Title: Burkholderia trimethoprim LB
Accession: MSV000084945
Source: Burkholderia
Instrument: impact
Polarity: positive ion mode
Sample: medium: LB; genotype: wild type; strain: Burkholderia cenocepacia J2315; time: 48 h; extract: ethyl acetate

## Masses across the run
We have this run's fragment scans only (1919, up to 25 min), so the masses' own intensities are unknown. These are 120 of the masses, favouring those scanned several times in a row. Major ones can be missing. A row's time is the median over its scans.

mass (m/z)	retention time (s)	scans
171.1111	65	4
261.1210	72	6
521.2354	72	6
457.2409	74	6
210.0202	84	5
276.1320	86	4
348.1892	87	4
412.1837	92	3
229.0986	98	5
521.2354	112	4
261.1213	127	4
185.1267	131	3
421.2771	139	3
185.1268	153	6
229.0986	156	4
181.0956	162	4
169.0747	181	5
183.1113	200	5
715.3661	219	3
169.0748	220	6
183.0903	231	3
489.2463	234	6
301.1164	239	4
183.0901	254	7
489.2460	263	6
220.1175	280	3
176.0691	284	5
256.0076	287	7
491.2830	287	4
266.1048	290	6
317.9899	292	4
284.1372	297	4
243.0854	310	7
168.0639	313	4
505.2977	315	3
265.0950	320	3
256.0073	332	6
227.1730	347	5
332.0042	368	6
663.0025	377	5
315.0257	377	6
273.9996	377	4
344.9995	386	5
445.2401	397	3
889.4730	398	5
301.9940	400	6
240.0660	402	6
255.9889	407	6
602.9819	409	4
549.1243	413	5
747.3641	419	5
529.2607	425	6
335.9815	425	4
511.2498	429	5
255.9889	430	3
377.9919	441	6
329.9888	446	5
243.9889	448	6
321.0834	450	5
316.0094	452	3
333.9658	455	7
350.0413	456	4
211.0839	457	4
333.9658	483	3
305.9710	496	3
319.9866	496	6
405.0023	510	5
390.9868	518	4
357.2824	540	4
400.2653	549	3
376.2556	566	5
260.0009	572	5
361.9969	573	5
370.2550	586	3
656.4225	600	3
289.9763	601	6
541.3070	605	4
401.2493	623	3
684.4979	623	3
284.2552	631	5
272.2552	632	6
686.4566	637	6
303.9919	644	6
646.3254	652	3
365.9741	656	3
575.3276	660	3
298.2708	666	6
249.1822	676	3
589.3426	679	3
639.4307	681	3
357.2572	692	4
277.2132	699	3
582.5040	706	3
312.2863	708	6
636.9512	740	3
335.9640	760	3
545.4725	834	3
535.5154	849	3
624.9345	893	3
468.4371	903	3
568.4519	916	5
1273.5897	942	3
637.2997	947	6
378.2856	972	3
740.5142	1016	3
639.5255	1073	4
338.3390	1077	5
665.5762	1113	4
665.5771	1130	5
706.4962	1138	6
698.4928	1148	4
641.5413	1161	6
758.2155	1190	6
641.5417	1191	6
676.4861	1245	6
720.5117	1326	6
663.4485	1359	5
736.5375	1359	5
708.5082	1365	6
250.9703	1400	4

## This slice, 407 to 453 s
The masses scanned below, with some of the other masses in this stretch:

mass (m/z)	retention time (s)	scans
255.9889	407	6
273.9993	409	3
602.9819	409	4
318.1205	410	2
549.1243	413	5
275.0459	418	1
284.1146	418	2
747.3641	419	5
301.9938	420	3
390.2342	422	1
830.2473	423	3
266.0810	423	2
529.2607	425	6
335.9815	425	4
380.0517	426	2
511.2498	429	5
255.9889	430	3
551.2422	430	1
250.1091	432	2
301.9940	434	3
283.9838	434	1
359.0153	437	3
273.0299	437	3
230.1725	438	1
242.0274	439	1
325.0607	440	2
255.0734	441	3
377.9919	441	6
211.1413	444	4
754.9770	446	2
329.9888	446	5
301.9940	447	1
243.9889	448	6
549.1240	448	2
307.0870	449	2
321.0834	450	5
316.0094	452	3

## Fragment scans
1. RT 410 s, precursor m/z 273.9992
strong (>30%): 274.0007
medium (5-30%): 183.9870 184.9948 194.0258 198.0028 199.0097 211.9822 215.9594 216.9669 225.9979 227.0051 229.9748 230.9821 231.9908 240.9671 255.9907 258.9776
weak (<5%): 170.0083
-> The ion is C10H12NO2S3+.
Peak assignments:
  274.0007 precursor
  258.9776 C9H9NO2S3+•
  255.9907 C10H10NOS3+ (H2O lost)
  240.9671 C9H7NOS3+•
  231.9908 C8H10NOS3+ (C2H2O lost)
  229.9748 C8H8NOS3+ (C2H4O lost)
  225.9979 C9H8NO2S2+ (CH4S lost)
  216.9669 C7H7NOS3+•
  215.9594 C7H6NOS3+ (C3H6O lost)
  211.9822 C8H6NO2S2+ (C2H6S lost)
  198.0028 C8H8NOS2+ (C2H4OS lost)
  194.0258 C9H8NO2S+ (CH4S2 lost)
  170.0083 C7H8NS2+

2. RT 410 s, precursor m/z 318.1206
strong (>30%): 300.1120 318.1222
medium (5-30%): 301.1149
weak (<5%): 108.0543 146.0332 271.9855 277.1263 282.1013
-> Precursor loses H2O to 300.1120. Formula candidates: C19H16N3O2+, score 0.79. Top candidate: [M+H]+ of C19H15N3O2. Under C19H16N3O2+: fragment formulas: 300.1120 C19H14N3O+, 282.1013 C19H12N3+. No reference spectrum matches.

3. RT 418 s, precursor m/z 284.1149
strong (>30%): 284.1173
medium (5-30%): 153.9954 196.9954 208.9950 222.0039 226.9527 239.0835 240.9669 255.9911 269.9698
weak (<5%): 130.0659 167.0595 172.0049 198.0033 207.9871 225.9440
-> Ion formula probably C19H14N3+. This scan alone may not settle the call.

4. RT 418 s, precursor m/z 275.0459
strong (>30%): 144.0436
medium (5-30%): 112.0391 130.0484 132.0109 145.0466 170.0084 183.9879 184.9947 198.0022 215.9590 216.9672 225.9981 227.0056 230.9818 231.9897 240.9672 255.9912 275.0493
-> Ion formula probably C13H11N2O3S+. This scan alone may not settle the call.

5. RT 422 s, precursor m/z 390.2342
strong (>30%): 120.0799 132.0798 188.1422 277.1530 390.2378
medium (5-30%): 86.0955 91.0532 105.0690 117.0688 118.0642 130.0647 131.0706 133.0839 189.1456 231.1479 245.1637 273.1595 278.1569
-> Ion formula probably C21H32N3O4+.
Peak assignments:
  390.2378 precursor
  277.1530 C15H21N2O3+
  273.1595 C16H21N2O2+
  245.1637 C15H21N2O+
  231.1479 C14H19N2O+
  188.1422 C13H18N+
  132.0798 C9H10N+
  131.0706 C6H11O3+
  130.0647 C9H8N+
  120.0799 C8H10N+
  118.0642 C8H8N+
  117.0688 C9H9+
  105.0690 C8H9+
  91.0532 C7H7+
  86.0955 C5H12N+

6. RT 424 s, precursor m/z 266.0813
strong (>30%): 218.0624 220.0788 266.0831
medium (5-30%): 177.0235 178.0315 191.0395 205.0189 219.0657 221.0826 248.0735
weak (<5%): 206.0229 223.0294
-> Ion C13H16NO3S+, likely [M+H]+ of C13H15NO3S; structure open.
Candidates for C13H15NO3S [M+H]+, with the chance of each:
  3-Methyl-2-(3-oxo-1,2-benzothiazol-2(3H)-yl)pentanoic acid, CCC(C)C(C(=O)O)n1sc2ccccc2c1=O, p=0.14
  other, p=0.86
Peak assignments:
  266.0831 precursor
  248.0735 C13H14NO2S+ (H2O lost)
  220.0788 C12H14NOS+ (CH2O2 lost)
  218.0624 C12H12NOS+ (CH4O2 lost)
  178.0315 C9H8NOS+ (C4H8O2 lost)
  177.0235 C9H7NOS+•

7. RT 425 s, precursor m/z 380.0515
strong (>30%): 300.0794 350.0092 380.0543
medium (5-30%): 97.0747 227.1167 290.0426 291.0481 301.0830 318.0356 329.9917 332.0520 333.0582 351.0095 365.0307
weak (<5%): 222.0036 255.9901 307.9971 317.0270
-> Probably not a sample metabolite as such: iron adduct ion, FeC16H20O7+.

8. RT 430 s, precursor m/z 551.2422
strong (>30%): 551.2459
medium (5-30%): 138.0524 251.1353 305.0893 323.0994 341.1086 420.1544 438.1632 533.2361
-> Ion C27H36N4NaO7+, likely [M+Na]+ of C27H36N4O7; structure open.
Peak assignments:
  551.2459 precursor
  533.2361 C27H34N4NaO6+ (H2O lost)
  323.0994 C16H16N2NaO4+
  305.0893 C16H14N2NaO3+
  138.0524 C5H9NNaO2+

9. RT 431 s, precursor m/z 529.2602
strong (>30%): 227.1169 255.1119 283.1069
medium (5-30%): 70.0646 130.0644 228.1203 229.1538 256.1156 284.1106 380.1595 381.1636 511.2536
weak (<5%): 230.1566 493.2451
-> Ion C27H37N4O7+, likely [M+H]+ of C27H36N4O7; structure open. Another ion of the same compound would help confirm this.
Peak assignments:
  511.2536 C27H35N4O6+ (H2O lost)
  380.1595 C21H22N3O4+
  283.1069 C16H15N2O3+
  255.1119 C15H15N2O2+
  229.1538 C11H21N2O3+
  227.1169 C14H15N2O+
  130.0644 C9H8N+
  70.0646 C4H8N+

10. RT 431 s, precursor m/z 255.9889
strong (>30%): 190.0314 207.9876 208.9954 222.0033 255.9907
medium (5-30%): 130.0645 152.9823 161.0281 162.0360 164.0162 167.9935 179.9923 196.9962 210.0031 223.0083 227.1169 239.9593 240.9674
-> Probably not a sample metabolite as such: iron adduct ion, FeC9H9N2O2Na+.

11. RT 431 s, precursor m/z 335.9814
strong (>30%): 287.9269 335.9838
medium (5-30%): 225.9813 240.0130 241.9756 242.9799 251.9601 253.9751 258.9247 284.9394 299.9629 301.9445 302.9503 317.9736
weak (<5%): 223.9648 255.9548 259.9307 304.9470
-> Likely inorganic or metal-containing ion.

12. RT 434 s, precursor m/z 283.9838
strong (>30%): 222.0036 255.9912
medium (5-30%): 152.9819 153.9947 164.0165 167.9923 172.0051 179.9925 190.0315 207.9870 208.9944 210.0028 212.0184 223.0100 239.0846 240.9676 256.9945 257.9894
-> The ion is C11H10NO2S3+. Another ion of the same compound would help confirm this.
Peak assignments:
  255.9912 C10H10NOS3+ (CO lost)
  222.0036 C10H8NOS2+ (CH2OS lost)
  212.0184 C9H10NOS2+ (C2OS lost)
  210.0028 C9H8NOS2+ (C2H2OS lost)
  207.9870 C9H6NOS2+ (C2H4OS lost)
  190.0315 C10H8NOS+ (CH2OS2 lost)
  179.9925 C8H6NS2+
  167.9923 C7H6NS2+
  164.0165 C8H6NOS+
  153.9947 C6H4NO2S+
  152.9819 C7H5S2+

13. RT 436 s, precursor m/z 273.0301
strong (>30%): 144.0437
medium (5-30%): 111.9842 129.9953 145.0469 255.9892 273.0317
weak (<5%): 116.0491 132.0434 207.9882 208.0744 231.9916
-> [M+H]+ of C13H8N2O3S, probably Indolokine A5, O=C(O)c1csc(C(=O)c2c[nH]c3ccccc23)n1. Class: Indoles and derivatives.
Candidates for C13H8N2O3S [M+H]+, with the chance of each:
  Indolokine A5, O=C(O)c1csc(C(=O)c2c[nH]c3ccccc23)n1, p=0.73
  1H-indole-3-carbonyl 1,3-thiazole-4-carboxylate, O=C(OC(=O)c1c[nH]c2ccccc12)c1cscn1, p=0.03
  other, p=0.24
Peak assignments:
  273.0317 precursor
  144.0437 C9H6NO+ (*C(=O)c1c[nH]c2ccccc12)
  132.0434 C8H6NO+
  129.9953 C4H4NO2S+ (*c1nc(C(=O)O)cs1)
  116.0491 C8H6N+ (*c1c[nH]c2ccccc12)
  111.9842 C4H2NOS+

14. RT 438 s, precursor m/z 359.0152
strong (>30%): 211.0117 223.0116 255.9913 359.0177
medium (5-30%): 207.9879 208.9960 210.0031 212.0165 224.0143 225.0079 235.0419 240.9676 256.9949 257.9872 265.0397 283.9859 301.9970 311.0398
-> Ion C13H15N2O4S3+, likely [M+H]+ of C13H14N2O4S3; structure open. Class: Carboxylic acids and derivatives.
Peak assignments:
  359.0177 precursor
  301.9970 C11H12NO3S3+ (C2H3NO lost)
  283.9859 C11H10NO2S3+ (C2H5NO2 lost)
  265.0397 C12H11NO4S+•
  257.9872 C9H8NO4S2+
  255.9913 C10H10NOS3+
  240.9676 C9H7NOS3+•
  235.0419 C12H11O3S+
  223.0116 C10H9NOS2+•
  211.0117 C9H9NOS2+•
  210.0031 C9H8NOS2+
  208.9960 C9H7NOS2+•
  207.9879 C9H6NOS2+

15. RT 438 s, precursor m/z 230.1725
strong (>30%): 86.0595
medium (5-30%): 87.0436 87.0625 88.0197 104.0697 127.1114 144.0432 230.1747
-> Ion C12H24NO3+, likely [M+H]+ of C12H23NO3; structure open. Class: Carboxylic acids and derivatives.
Candidates for C12H23NO3 [M+H]+, with the chance of each:
  GABA-C8:0, CCCCCCCC(=O)NCCCC(=O)O, p=0.39
  other, p=0.61
Peak assignments:
  230.1747 precursor
  127.1114 C8H15O+
  104.0697 C4H10NO2+
  87.0436 C4H7O2+
  86.0595 C4H8NO+

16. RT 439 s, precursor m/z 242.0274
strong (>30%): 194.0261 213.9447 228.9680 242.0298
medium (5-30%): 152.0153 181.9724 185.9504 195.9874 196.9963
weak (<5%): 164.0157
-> Ion formula probably C10H12NO2S2+. This scan alone may not settle the call. Much of the strong signal is not assigned to this ion.

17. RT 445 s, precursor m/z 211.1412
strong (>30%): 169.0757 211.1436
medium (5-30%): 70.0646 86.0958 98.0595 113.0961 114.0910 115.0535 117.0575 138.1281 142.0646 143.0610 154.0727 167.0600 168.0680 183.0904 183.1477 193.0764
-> The ion is C11H19N2O2+.
Peak assignments:
  211.1436 precursor
  154.0727 C7H10N2O2+•
  138.1281 C9H16N+ (C2H3NO2 lost)
  117.0575 C8H7N+•
  115.0535 C9H7+
  114.0910 C6H12NO+ (C5H7NO lost)
  113.0961 C7H13O+ (C4H6N2O lost)
  98.0595 C5H8NO+
  86.0958 C5H12N+
  70.0646 C4H8N+

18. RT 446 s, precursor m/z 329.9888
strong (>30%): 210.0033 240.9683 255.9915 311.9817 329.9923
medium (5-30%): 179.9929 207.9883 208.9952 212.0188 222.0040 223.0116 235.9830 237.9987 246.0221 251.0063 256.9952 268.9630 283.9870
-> Ion formula probably C12H12NO4S3+.
Peak assignments:
  329.9923 precursor
  311.9817 C12H10NO3S3+ (H2O lost)
  283.9870 C11H10NO2S3+ (CH2O2 lost)
  268.9630 C10H7NO2S3+•
  255.9915 C10H10NOS3+ (C2H2O3 lost)
  251.0063 C11H9NO2S2+•
  246.0221 C12H8NO3S+
  240.9683 C9H7NOS3+•
  237.9987 C10H8NO2S2+ (C2H4O2S lost)
  235.9830 C10H6NO2S2+ (C2H6O2S lost)
  223.0116 C10H9NOS2+•
  222.0040 C10H8NOS2+
  212.0188 C9H10NOS2+
  210.0033 C9H8NOS2+
  208.9952 C9H7NOS2+•
  207.9883 C9H6NOS2+
  179.9929 C8H6NS2+

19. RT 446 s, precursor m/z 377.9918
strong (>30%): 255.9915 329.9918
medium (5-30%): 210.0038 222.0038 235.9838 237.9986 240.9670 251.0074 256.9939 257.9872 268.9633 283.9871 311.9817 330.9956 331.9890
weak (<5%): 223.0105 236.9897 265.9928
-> Precursor loses CH2O2 to 331.9890, CH4S to 329.9918. No confident formula. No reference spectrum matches.

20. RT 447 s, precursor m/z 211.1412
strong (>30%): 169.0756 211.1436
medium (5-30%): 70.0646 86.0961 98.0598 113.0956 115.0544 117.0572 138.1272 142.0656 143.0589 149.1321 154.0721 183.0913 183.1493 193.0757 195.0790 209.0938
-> The ion is C11H19N2O2+.

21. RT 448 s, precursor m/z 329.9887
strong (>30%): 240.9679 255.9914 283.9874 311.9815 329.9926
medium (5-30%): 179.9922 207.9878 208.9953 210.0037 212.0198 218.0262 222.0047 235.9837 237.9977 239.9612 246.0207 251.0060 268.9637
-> Ion formula probably C12H12NO4S3+.
Peak assignments:
  329.9926 precursor
  311.9815 C12H10NO3S3+ (H2O lost)
  268.9637 C10H7NO2S3+•
  255.9914 C10H10NOS3+ (C2H2O3 lost)
  251.0060 C11H9NO2S2+•
  246.0207 C12H8NO3S+
  240.9679 C9H7NOS3+•
  237.9977 C10H8NO2S2+ (C2H4O2S lost)
  235.9837 C10H6NO2S2+ (C2H6O2S lost)
  218.0262 C11H8NO2S+
  212.0198 C9H10NOS2+
  210.0037 C9H8NOS2+
  208.9953 C9H7NOS2+•
  207.9878 C9H6NOS2+
  179.9922 C8H6NS2+

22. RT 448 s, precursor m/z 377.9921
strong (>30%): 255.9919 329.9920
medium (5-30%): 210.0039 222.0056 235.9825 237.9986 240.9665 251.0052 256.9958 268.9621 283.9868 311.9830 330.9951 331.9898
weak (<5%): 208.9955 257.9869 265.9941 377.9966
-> Precursor loses CH2O2 to 331.9898, CH4S to 329.9920. No confident formula. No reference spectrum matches.

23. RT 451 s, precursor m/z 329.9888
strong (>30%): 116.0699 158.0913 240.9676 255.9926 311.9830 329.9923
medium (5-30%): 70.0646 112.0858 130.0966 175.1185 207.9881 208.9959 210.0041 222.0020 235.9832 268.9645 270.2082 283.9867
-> Small ions: 116.0699 C5H10NO2+, 70.0646 C4H8N+. Often a marker: 70.0646 (proline immonium); isomers are possible. No confident formula. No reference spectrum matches.

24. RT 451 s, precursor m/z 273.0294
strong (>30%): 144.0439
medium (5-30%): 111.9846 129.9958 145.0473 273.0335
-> [M+H]+ of C13H8N2O3S, probably Indolokine A5, O=C(O)c1csc(C(=O)c2c[nH]c3ccccc23)n1. Class: Indoles and derivatives.
Candidates for C13H8N2O3S [M+H]+, with the chance of each:
  Indolokine A5, O=C(O)c1csc(C(=O)c2c[nH]c3ccccc23)n1, p=0.74
  1H-indole-3-carbonyl 1,3-thiazole-4-carboxylate, O=C(OC(=O)c1c[nH]c2ccccc12)c1cscn1, p=0.03
  other, p=0.23
Peak assignments:
  273.0335 precursor
  144.0439 C9H6NO+ (*C(=O)c1c[nH]c2ccccc12)
  129.9958 C4H4NO2S+ (*c1nc(C(=O)O)cs1)
  111.9846 C4H2NOS+

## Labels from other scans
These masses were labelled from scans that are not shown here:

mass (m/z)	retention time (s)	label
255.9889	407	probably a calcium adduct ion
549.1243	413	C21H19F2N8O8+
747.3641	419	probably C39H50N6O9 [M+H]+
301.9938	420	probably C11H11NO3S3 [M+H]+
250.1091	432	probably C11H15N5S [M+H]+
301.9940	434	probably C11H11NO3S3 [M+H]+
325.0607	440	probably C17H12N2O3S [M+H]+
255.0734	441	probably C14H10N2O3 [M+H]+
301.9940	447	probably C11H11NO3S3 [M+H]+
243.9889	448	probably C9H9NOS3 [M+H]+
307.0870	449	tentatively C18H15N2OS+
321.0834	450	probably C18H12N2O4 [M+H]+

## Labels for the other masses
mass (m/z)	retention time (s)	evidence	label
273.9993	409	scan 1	C10H12NO2S3+
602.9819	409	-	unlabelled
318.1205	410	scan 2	unlabelled
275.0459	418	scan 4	tentatively C13H11N2O3S+
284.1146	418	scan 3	tentatively C19H14N3+
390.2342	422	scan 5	tentatively C21H32N3O4+
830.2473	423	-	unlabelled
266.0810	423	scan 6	probably C13H15NO3S [M+H]+
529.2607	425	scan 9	probably C27H36N4O7 [M+H]+
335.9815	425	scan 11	probably an inorganic or metal-containing ion
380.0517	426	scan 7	probably an iron adduct ion
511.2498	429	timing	probably [M+H-H2O]+ of the molecule that gives 529.2607 (C27H36N4O7)
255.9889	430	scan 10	probably an iron adduct ion
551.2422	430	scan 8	probably C27H36N4O7 [M+Na]+
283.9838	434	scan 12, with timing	probably [M+H-H2O]+ of the molecule that gives 301.9940 (C11H11NO3S3)
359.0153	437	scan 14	probably C13H14N2O4S3 [M+H]+
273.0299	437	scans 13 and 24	likely Indolokine A5, C13H8N2O3S [M+H]+
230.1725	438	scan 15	probably C12H23NO3 [M+H]+
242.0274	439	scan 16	tentatively C10H12NO2S2+ (the spectrum may be mixed)
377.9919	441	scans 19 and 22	unlabelled
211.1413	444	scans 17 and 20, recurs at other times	C11H19N2O2+ (perhaps background, or a peak's tail)
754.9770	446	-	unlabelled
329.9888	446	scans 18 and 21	tentatively C12H12NO4S3+
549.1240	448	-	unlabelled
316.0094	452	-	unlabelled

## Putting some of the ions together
- At 425 s, 2 masses probably come from one molecule, C27H36N4O7: 529.2607 [M+H]+ and 511.2498 [M+H-H2O]+.
- At 434 s, 2 masses probably come from one molecule, C11H11NO3S3: 301.9940 [M+H]+ and 283.9838 [M+H-H2O]+.